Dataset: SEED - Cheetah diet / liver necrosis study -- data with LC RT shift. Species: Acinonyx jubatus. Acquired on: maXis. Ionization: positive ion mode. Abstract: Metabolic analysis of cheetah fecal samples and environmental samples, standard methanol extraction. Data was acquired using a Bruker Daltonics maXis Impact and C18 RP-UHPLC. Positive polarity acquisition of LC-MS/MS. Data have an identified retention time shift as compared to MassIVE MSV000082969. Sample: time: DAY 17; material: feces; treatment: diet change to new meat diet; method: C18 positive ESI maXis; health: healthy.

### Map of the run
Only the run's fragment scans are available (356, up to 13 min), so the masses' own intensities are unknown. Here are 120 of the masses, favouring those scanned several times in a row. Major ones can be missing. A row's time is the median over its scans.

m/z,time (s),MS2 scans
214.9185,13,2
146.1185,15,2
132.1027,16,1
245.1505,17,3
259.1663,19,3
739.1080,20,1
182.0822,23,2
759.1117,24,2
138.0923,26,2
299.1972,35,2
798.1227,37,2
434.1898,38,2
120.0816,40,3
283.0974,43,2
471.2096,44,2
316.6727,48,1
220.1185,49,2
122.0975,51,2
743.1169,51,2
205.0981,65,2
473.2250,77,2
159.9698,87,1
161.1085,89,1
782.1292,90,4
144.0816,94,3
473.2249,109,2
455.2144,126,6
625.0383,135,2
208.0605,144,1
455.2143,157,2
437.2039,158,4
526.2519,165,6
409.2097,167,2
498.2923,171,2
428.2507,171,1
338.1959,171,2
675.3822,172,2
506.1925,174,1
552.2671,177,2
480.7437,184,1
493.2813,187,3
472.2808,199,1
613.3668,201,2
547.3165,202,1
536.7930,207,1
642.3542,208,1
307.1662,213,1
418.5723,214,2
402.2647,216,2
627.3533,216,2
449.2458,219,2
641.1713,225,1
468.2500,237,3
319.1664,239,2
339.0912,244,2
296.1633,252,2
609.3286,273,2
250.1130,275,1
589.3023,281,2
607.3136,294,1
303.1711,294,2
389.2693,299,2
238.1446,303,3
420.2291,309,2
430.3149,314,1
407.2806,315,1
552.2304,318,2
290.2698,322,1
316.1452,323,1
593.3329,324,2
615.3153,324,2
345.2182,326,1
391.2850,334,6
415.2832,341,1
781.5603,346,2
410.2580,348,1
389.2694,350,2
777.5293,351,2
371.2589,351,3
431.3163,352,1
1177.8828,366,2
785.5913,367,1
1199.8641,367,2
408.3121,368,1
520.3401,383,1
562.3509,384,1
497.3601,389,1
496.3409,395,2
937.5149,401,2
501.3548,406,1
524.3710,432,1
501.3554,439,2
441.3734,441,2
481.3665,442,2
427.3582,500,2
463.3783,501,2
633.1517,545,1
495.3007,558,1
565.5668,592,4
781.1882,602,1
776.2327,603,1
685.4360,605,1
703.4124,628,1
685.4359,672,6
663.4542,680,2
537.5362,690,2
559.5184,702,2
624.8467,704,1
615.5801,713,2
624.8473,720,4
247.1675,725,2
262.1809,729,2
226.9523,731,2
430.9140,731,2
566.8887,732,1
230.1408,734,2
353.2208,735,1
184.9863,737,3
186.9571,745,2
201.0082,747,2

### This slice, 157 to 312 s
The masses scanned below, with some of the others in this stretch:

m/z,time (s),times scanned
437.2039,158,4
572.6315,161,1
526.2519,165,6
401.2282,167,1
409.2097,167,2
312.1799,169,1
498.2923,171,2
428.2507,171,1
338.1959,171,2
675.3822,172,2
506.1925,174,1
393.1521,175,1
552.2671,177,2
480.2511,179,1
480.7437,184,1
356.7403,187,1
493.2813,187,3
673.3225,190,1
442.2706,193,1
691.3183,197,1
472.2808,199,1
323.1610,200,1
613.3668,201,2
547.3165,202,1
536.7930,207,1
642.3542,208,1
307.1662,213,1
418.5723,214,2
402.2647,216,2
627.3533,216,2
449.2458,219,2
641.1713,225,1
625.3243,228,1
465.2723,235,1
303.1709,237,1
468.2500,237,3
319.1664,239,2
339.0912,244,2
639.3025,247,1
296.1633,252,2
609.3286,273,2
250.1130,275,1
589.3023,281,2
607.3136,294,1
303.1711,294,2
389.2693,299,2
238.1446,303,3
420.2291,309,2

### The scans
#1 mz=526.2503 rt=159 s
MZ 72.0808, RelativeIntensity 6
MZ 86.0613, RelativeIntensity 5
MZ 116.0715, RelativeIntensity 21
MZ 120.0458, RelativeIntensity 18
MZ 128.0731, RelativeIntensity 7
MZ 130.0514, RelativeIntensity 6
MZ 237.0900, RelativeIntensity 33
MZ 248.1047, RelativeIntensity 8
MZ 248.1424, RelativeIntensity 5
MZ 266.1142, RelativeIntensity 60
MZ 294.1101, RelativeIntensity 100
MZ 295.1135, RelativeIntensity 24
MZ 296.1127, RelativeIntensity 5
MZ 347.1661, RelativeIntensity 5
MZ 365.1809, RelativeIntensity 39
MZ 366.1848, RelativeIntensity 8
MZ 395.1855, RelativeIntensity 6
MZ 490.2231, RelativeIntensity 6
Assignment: By mass alone: 130.0514 C5H8NO3+, 116.0715 C5H10NO2+, 72.0808 C4H10N+. Formula: undetermined. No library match.

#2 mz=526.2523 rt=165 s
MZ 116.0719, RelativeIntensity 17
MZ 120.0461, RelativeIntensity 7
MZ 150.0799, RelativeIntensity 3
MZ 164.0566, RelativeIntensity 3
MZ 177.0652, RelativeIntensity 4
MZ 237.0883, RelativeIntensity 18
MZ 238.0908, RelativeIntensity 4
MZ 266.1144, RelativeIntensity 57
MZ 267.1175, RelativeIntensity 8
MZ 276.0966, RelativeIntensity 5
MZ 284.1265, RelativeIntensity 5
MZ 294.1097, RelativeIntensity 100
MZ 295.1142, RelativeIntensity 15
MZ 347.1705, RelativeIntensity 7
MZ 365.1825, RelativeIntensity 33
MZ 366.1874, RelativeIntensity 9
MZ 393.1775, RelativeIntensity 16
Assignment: By mass alone: 116.0719 C5H10NO2+. Formula: undetermined. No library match.

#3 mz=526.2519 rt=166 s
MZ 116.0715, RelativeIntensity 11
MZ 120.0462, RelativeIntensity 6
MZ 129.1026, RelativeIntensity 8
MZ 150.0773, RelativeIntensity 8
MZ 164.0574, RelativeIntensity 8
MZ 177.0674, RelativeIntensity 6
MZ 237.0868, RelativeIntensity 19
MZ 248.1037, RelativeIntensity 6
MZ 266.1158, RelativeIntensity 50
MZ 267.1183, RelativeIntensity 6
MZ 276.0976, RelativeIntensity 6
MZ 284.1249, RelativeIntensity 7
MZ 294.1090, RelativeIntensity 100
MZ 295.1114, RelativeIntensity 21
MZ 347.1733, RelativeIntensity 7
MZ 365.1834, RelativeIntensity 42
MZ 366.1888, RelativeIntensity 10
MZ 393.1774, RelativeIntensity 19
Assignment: By mass alone: 116.0715 C5H10NO2+. Formula: undetermined. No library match.

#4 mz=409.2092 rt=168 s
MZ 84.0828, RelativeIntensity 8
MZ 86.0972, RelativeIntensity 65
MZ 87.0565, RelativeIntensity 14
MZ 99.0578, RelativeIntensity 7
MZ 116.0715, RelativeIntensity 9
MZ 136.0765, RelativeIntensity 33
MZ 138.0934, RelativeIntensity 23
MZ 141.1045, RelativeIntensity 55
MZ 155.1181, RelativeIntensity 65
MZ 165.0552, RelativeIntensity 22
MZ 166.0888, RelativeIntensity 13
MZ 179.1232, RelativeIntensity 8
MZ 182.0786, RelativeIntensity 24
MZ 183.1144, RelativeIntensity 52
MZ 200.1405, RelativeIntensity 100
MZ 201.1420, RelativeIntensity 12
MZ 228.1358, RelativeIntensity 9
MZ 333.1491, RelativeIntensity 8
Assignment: [M+H]+ of C19H28N4O6; a weak lead is Asn-Leu-Tyr, CC(C)CC(NC(=O)C(N)CC(N)=O)C(=O)NC(Cc1ccc(O)cc1)C(=O)O or something close to it. Likely class: Polypeptides.
Ranked candidates for C19H28N4O6 [M+H]+:
- Asn-Leu-Tyr, CC(C)CC(NC(=O)C(N)CC(N)=O)C(=O)NC(Cc1ccc(O)cc1)C(=O)O 0.42
- Asn-Ile-Tyr, CCC(C)C(NC(=O)C(N)CC(N)=O)C(=O)NC(Cc1ccc(O)cc1)C(=O)O 0.10
- other 0.48
Peak formulas, by exact mass:
- 228.1358: C10H18N3O3+
- 200.1405: C9H18N3O2+
- 183.1144: C9H15N2O2+
- 182.0786: C4H12N3O5+
- 165.0552: C9H9O3+
- 155.1181: C8H15N2O+
- 136.0765: C8H10NO+
- 116.0715: C5H10NO2+
- 87.0565: C3H7N2O+
- 86.0972: C5H12N+

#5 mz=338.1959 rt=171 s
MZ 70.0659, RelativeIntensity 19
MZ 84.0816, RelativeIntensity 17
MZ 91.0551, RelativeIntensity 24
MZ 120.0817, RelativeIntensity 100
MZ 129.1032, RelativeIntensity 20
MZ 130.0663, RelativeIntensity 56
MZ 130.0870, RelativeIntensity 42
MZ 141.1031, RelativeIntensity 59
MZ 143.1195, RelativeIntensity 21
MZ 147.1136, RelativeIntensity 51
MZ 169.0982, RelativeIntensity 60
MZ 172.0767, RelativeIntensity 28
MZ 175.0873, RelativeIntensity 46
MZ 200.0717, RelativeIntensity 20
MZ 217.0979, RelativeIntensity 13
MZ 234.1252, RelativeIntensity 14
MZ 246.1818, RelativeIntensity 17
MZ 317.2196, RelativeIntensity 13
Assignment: By mass alone: 143.1195 C7H15N2O+, 130.0663 C9H8N+, 120.0817 C8H10N+, 91.0551 C7H7+, 84.0816 C5H10N+, 70.0659 C4H8N+. Commonly read as 130.0663 (indole methylene), 120.0817 (phenylalanine immonium), 91.0551 (benzyl or tropylium), though other structures fit. Formula: undetermined. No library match.

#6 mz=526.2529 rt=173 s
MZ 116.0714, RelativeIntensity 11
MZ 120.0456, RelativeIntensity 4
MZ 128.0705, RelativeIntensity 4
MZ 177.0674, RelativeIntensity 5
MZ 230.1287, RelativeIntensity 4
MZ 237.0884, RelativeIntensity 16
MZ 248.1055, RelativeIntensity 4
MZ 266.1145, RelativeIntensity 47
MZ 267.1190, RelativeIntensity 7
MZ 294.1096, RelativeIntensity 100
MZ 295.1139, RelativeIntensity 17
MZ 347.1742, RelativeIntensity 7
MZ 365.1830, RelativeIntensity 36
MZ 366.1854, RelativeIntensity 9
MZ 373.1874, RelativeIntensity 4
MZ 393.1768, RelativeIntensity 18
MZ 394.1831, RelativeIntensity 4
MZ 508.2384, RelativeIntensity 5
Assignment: By mass alone: 116.0714 C5H10NO2+. Ranked ion formulas (unconfirmed): C26H37N3NaO7+ 0.11. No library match.

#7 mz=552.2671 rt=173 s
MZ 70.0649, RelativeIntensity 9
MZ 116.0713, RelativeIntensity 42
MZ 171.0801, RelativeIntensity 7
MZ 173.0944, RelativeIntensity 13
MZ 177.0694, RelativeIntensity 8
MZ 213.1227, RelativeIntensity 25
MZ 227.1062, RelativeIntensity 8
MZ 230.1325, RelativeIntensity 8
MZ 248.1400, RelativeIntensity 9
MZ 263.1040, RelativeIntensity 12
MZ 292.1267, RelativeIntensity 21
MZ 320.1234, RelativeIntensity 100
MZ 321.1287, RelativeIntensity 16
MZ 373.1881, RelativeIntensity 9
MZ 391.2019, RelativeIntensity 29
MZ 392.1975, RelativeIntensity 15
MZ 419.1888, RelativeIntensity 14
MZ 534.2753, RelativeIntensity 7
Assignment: By mass alone: 116.0713 C5H10NO2+, 70.0649 C4H8N+. Formula: undetermined. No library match.

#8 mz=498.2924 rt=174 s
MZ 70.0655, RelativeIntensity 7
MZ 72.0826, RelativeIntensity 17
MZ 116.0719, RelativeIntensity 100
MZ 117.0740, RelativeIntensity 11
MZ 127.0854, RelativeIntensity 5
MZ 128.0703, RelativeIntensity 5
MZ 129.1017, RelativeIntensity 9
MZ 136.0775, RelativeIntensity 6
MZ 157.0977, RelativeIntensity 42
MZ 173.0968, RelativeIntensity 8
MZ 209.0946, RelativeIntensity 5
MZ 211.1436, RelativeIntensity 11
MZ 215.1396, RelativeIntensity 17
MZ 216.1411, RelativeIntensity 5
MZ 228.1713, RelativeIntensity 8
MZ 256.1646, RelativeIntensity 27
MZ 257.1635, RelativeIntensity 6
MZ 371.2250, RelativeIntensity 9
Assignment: Likely formula C23H39N5O7 ([M+H]+, ion C23H40N5O7+). Likely class: Carboxylic acids and derivatives.
Peak formulas, by exact mass:
- 256.1646: C7H22N5O5+
- 228.1713: C11H22N3O2+
- 215.1396: C10H19N2O3+
- 211.1436: C9H17N5O+•
- 209.0946: C10H13N2O3+
- 173.0968: C12H13O+
- 157.0977: C7H13N2O2+
- 136.0775: C8H10NO+
- 116.0719: C5H10NO2+
- 70.0655: C4H8N+

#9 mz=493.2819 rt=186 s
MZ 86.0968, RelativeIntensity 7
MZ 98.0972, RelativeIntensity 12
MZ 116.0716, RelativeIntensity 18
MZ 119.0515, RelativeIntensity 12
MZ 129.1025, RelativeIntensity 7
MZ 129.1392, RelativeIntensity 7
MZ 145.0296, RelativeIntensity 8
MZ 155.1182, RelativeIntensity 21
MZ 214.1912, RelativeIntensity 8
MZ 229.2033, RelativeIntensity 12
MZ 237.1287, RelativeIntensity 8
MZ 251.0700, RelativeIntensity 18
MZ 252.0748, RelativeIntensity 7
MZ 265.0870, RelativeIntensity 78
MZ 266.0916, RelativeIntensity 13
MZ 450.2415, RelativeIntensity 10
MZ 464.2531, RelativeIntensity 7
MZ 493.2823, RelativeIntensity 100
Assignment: [M+H]+ of C28H36N4O4; a weak lead is O=C1C2c3cc(ccc3OC2c2ccc(O)cc2)C2CC(O)=NCCCN1CCCCNCCCN2 or something close to it. Likely class: 2-arylbenzofuran flavonoids.
Ranked candidates for C28H36N4O4 [M+H]+:
- O=C1C2c3cc(ccc3OC2c2ccc(O)cc2)C2CC(O)=NCCCN1CCCCNCCCN2 0.37
- O=C1CC2NCCCCNCCCN(CCCN1)C(=O)C1c3cc2ccc3OC1c1ccc(O)cc1 0.08
- O=C1CC2NCCCNCCCCN(CCCN1)C(=O)C=Cc1ccc(O)c(c1)Oc1ccc2cc1 0.08
- O=C1CC2NCCCNCCCCN(CCCN1)C(=O)C1c3c(cccc32)OC1c1ccc(O)cc1 0.06
- other 0.41
Peak formulas, by exact mass:
- 493.2823: C28H37N4O4+ precursor
- 450.2415: C26H32N3O4+
- 265.0870: C17H13O3+
- 237.1287: C17H17O+
- 229.2033: C11H25N4O+
- 214.1912: C11H24N3O+
- 155.1182: C8H15N2O+
- 145.0296: C9H5O2+
- 129.1392: C7H17N2+
- 129.1025: C6H13N2O+
- 116.0716: C5H10NO2+
- 98.0972: C6H12N+
- 86.0968: C5H12N+

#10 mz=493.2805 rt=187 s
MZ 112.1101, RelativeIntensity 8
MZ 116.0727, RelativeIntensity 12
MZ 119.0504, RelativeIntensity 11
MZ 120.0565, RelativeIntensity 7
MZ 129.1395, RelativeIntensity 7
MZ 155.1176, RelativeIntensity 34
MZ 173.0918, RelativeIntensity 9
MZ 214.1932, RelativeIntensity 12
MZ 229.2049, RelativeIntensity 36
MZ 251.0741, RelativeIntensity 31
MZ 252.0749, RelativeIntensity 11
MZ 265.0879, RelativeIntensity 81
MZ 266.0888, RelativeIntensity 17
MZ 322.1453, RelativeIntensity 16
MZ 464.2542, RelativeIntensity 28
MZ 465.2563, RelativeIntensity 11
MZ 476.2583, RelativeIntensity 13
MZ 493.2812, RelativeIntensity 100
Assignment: [M+H]+ of C28H36N4O4; a weak lead is O=C1C2c3cc(ccc3OC2c2ccc(O)cc2)C2CC(O)=NCCCN1CCCCNCCCN2 or something close to it.
Ranked candidates for C28H36N4O4 [M+H]+:
- O=C1C2c3cc(ccc3OC2c2ccc(O)cc2)C2CC(O)=NCCCN1CCCCNCCCN2 0.35
- O=C1CC2NCCCNCCCCN(CCCN1)C(=O)C=Cc1ccc(O)c(c1)Oc1ccc2cc1 0.12
- O=C1CC2NCCCNCCCCN(CCCN1)C(=O)C1c3c(cccc32)OC1c1ccc(O)cc1 0.11
- O=C1CC2NCCCCNCCCN(CCCN1)C(=O)C1c3cc2ccc3OC1c1ccc(O)cc1 0.06
- other 0.36
Peak formulas, by exact mass:
- 493.2812: C28H37N4O4+ precursor
- 476.2583: C28H34N3O4+
- 464.2542: C27H34N3O4+
- 322.1453: C20H20NO3+
- 265.0879: C17H13O3+
- 214.1932: C11H24N3O+
- 129.1395: C7H17N2+
- 120.0565: C6H6N3+
- 119.0504: C8H7O+

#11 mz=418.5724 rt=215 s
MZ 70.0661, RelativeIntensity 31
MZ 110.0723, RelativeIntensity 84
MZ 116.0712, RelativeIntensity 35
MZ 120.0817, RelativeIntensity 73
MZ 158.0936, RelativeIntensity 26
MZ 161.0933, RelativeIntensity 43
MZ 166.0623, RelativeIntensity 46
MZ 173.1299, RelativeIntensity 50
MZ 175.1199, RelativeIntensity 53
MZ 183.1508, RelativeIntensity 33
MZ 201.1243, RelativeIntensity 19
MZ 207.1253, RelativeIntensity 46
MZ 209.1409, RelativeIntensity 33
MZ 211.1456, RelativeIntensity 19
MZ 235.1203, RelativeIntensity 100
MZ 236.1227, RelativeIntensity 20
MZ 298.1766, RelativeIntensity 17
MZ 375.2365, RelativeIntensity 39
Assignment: By mass alone: 120.0817 C8H10N+, 116.0712 C5H10NO2+, 70.0661 C4H8N+. Commonly read as 120.0817 (phenylalanine immonium), 70.0661 (proline immonium), though other structures fit. Formula: undetermined. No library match.

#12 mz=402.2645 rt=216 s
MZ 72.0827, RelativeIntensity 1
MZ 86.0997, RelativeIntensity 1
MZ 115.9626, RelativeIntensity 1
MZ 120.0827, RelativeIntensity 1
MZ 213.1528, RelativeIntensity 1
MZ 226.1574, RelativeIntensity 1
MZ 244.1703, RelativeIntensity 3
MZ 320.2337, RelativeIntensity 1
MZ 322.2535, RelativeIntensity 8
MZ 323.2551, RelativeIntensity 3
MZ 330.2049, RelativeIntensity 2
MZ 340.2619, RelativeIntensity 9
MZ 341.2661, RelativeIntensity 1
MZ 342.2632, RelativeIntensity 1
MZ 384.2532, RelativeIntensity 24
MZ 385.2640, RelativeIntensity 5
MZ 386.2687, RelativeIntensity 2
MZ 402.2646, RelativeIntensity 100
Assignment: Likely formula C24H35NO4 ([M+H]+, ion C24H36NO4+).
Peak formulas, by exact mass:
- 402.2646: C24H36NO4+ precursor
- 385.2640: C24H35NO3+•
- 384.2532: C24H34NO3+
- 322.2535: C23H32N+
- 244.1703: C16H22NO+

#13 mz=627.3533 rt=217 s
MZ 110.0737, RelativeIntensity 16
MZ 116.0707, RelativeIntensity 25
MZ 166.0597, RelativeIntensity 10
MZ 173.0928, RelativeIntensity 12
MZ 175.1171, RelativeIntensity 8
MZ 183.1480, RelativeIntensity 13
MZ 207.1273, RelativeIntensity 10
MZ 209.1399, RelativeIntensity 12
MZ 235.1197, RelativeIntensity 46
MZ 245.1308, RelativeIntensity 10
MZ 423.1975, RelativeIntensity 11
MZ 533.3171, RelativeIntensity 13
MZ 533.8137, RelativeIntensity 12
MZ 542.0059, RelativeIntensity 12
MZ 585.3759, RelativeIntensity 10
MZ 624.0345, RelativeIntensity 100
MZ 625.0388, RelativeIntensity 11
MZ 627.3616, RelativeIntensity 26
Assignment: By mass alone: 173.0928 C7H13N2O3+, 116.0707 C5H10NO2+. Formula: undetermined. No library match.

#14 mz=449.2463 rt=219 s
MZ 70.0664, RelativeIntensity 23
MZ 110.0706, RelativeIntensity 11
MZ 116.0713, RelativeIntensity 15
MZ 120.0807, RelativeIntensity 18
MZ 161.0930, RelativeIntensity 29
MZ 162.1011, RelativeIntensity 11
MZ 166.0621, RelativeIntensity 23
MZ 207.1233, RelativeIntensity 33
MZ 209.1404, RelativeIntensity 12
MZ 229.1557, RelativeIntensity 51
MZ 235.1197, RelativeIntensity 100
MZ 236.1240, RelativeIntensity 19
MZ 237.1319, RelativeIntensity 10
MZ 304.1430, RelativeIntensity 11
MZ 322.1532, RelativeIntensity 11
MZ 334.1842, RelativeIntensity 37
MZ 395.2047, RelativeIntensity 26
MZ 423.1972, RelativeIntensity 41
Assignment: Likely magnesium adduct ion: MgC17H37N4O8+.

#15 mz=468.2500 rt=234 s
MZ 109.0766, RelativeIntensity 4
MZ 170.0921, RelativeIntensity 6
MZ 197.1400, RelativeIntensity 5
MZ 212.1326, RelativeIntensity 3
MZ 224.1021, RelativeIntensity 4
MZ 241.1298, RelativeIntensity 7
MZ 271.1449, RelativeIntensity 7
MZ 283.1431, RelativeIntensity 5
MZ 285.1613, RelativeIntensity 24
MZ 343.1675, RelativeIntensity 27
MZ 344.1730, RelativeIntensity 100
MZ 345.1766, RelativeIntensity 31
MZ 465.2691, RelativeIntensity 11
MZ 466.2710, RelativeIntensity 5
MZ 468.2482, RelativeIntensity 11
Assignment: Ion formula probably C26H34N3O5+. May be an in-source fragment.
Peak formulas, by exact mass:
- 468.2482: C26H34N3O5+ precursor
- 344.1730: C19H24N2O4+•
- 343.1675: C19H23N2O4+
- 285.1613: C17H21N2O2+
- 271.1449: C16H19N2O2+

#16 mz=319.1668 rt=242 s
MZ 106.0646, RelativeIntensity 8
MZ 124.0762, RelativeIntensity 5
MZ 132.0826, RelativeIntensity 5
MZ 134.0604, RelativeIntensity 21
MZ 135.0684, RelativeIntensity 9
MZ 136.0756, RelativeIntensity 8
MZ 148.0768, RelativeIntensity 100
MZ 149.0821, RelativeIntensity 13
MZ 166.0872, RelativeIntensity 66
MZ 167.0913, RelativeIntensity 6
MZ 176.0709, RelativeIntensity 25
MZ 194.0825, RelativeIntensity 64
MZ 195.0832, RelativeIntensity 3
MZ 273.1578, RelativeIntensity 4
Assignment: Likely formula C17H22N2O4 ([M+H]+, ion C17H23N2O4+).
Peak formulas, by exact mass:
- 194.0825: C10H12NO3+
- 176.0709: C10H10NO2+
- 166.0872: C9H12NO2+
- 148.0768: C9H10NO+
- 136.0756: C8H10NO+
- 134.0604: C8H8NO+
- 132.0826: C9H10N+
- 124.0762: C7H10NO+

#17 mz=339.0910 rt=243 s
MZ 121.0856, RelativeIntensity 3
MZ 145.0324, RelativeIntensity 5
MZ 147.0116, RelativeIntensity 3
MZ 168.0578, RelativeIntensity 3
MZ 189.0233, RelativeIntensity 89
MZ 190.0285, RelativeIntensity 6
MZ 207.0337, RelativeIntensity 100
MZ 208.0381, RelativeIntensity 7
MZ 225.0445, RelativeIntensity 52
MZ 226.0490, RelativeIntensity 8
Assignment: Likely siloxane background ion.

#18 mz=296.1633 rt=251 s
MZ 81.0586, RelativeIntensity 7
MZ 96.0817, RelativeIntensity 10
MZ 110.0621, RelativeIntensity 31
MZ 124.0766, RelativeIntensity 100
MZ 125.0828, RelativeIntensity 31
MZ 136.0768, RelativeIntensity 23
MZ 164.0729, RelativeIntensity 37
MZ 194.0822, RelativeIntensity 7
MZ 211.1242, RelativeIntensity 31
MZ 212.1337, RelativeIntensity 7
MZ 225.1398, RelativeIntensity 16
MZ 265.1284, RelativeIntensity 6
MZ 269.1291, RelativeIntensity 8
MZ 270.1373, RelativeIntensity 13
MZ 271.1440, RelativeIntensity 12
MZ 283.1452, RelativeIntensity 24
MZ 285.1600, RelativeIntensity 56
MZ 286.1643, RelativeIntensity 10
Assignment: By mass alone: 136.0768 C8H10NO+, 96.0817 C6H10N+. Commonly read as 136.0768 (tyrosine immonium), though other structures fit. Formula: undetermined. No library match.

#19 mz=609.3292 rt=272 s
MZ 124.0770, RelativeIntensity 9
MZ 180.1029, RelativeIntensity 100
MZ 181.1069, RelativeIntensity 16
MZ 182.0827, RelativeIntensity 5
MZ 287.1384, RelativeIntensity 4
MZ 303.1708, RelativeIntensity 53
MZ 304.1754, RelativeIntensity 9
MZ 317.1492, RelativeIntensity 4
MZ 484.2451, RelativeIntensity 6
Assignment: Likely formula C33H44N4O7 ([M+H]+, ion C33H45N4O7+). Likely class: Tetrapyrroles and derivatives.
Peak formulas, by exact mass:
- 484.2451: C26H34N3O6+
- 303.1708: C17H23N2O3+
- 182.0827: C9H12NO3+
- 180.1029: C10H14NO2+
- 124.0770: C7H10NO+

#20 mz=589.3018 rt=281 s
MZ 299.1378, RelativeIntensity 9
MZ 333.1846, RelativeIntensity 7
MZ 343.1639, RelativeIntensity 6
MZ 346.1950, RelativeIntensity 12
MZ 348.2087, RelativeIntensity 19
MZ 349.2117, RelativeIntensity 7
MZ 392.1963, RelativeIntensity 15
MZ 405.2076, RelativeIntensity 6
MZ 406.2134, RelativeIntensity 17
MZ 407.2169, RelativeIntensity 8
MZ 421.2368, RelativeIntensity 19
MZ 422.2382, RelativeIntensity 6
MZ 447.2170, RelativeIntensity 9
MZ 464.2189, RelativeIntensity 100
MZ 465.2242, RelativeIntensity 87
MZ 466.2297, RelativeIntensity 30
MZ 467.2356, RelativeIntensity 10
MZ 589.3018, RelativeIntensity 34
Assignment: Likely formula C33H40N4O6 ([M+H]+, ion C33H41N4O6+). Likely class: Tetrapyrroles and derivatives.
Ranked candidates for C33H40N4O6 [M+H]+:
- CC=C1C(=CC2=NC(=Cc3[nH]c(CC4NC(=O)C(CC)=C4C)c(C)c3CCC(=O)O)C(CCC(=O)O)=C2C)NC(=O)C1C (in silico) 0.13
- other 0.87
Peak formulas, by exact mass:
- 589.3018: C33H41N4O6+ precursor
- 464.2189: C26H30N3O5+
- 447.2170: C28H31O5+
- 406.2134: C24H28N3O3+
- 405.2076: C26H29O4+
- 392.1963: C20H28N2O6+•
- 348.2087: C22H26N3O+
- 343.1639: C14H23N4O6+
- 299.1378: C12H19N4O5+

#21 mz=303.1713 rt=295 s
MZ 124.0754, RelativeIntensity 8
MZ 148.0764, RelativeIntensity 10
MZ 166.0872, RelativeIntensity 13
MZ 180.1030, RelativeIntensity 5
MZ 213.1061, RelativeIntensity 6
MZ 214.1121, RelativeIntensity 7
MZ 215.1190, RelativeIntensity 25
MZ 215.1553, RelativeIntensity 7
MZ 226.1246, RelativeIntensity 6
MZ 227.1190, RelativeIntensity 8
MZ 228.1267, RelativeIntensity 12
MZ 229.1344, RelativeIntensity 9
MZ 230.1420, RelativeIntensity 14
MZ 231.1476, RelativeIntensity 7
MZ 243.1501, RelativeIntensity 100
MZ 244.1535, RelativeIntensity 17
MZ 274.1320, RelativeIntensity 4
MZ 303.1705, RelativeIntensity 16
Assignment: [M+H]+ of C17H22N2O3; a weak lead is CCC1=C(C)C(=O)NC1=Cc1[nH]c(C)c(CCC(=O)O)c1C or something close to it. Likely class: Tetrapyrroles and derivatives.
Ranked candidates for C17H22N2O3 [M+H]+:
- CCC1=C(C)C(=O)NC1=Cc1[nH]c(C)c(CCC(=O)O)c1C 0.20
- CCC1=C(CC)C(=Cc2[nH]cc(CCC(=O)O)c2C)NC1=O 0.04
- CCC1=C(C)C(=O)NC1=Cc1cc(C)c(CCCC(=O)O)[nH]1 0.03
- other 0.73
Peak formulas, by exact mass:
- 303.1705: C17H23N2O3+ precursor
- 243.1501: C15H19N2O+
- 230.1420: C14H18N2O+•
- 229.1344: C14H17N2O+
- 228.1267: C14H16N2O+•
- 227.1190: C14H15N2O+
- 226.1246: C15H16NO+
- 215.1553: C14H19N2+
- 215.1190: C13H15N2O+
- 180.1030: C10H14NO2+
- 166.0872: C9H12NO2+
- 148.0764: C9H10NO+
- 124.0754: C7H10NO+

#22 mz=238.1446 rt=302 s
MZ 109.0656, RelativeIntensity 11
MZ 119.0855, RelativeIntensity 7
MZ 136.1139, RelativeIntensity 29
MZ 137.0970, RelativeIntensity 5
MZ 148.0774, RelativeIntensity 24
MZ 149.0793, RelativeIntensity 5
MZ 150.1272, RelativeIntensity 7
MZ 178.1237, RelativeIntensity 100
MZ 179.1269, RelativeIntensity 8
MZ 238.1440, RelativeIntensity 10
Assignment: Likely formula C13H19NO3 ([M+H]+, ion C13H20NO3+).
Peak formulas, by exact mass:
- 238.1440: C13H20NO3+ precursor
- 178.1237: C11H16NO+
- 148.0774: C9H10NO+
- 137.0970: C9H13O+
- 136.1139: C9H14N+
- 119.0855: C9H11+
- 109.0656: C7H9O+

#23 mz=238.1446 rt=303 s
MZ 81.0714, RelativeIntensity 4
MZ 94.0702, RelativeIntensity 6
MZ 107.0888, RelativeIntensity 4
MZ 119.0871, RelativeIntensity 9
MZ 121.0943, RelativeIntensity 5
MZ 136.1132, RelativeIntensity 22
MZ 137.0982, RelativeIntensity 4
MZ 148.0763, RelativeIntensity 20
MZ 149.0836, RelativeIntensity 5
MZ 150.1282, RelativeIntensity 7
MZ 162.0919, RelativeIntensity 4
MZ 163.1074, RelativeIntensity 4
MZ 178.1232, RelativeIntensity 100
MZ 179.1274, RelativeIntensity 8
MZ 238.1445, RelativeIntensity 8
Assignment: Likely formula C13H19NO3 ([M+H]+, ion C13H20NO3+).
Peak formulas, by exact mass:
- 238.1445: C13H20NO3+ precursor
- 178.1232: C11H16NO+
- 162.0919: C10H12NO+
- 150.1282: C10H16N+
- 148.0763: C9H10NO+
- 136.1132: C9H14N+
- 119.0871: C9H11+

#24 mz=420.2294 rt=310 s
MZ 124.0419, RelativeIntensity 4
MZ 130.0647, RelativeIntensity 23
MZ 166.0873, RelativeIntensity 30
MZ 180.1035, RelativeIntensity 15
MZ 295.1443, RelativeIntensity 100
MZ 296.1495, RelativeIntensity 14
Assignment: Ion formula probably C25H30N3O3+.
Peak formulas, by exact mass:
- 295.1443: C18H19N2O2+
- 180.1035: C10H14NO2+
- 166.0873: C9H12NO2+

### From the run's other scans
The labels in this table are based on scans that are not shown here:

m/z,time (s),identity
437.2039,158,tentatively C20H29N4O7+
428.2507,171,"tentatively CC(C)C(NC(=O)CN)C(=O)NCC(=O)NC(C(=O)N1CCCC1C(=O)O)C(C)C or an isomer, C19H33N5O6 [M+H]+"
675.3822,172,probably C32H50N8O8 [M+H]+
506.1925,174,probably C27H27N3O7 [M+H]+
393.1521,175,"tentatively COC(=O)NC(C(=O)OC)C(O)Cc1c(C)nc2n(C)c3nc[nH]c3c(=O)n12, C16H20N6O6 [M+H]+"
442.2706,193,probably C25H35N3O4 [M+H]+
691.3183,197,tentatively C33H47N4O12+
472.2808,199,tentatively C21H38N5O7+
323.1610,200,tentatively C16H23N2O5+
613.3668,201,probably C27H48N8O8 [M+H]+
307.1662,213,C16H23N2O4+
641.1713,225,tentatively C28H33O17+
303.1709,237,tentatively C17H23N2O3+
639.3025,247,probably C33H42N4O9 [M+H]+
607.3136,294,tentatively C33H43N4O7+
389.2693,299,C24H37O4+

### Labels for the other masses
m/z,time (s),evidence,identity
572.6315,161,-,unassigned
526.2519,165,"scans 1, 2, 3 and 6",unassigned
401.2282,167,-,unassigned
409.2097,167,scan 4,"tentatively Asn-Leu-Tyr or an isomer, C19H28N4O6 [M+H]+"
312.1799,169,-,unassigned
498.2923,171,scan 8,probably C23H39N5O7 [M+H]+
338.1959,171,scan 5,unassigned
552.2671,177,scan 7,unassigned
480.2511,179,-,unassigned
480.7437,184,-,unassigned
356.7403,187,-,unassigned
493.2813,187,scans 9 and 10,"tentatively O=C1C2c3cc(ccc3OC2c2ccc(O)cc2)C2CC(O)=NCCCN1CCCCNCCCN2 or an isomer, C28H36N4O4 [M+H]+"
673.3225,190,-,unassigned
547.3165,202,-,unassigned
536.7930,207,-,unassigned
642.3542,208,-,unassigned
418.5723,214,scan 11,unassigned
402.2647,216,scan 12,probably C24H35NO4 [M+H]+
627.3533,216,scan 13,unassigned
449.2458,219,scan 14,probably a magnesium adduct ion
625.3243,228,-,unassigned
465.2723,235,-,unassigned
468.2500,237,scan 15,tentatively C26H34N3O5+
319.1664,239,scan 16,probably C17H22N2O4 [M+H]+
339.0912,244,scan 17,probably a siloxane background ion
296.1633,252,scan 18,unassigned
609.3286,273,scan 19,probably C33H44N4O7 [M+H]+
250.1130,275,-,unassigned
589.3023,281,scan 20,probably C33H40N4O6 [M+H]+
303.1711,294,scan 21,"tentatively CCC1=C(C)C(=O)NC1=Cc1[nH]c(C)c(CCC(=O)O)c1C or an isomer, C17H22N2O3 [M+H]+"
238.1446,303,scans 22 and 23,probably C13H19NO3 [M+H]+
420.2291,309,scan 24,tentatively C25H30N3O3+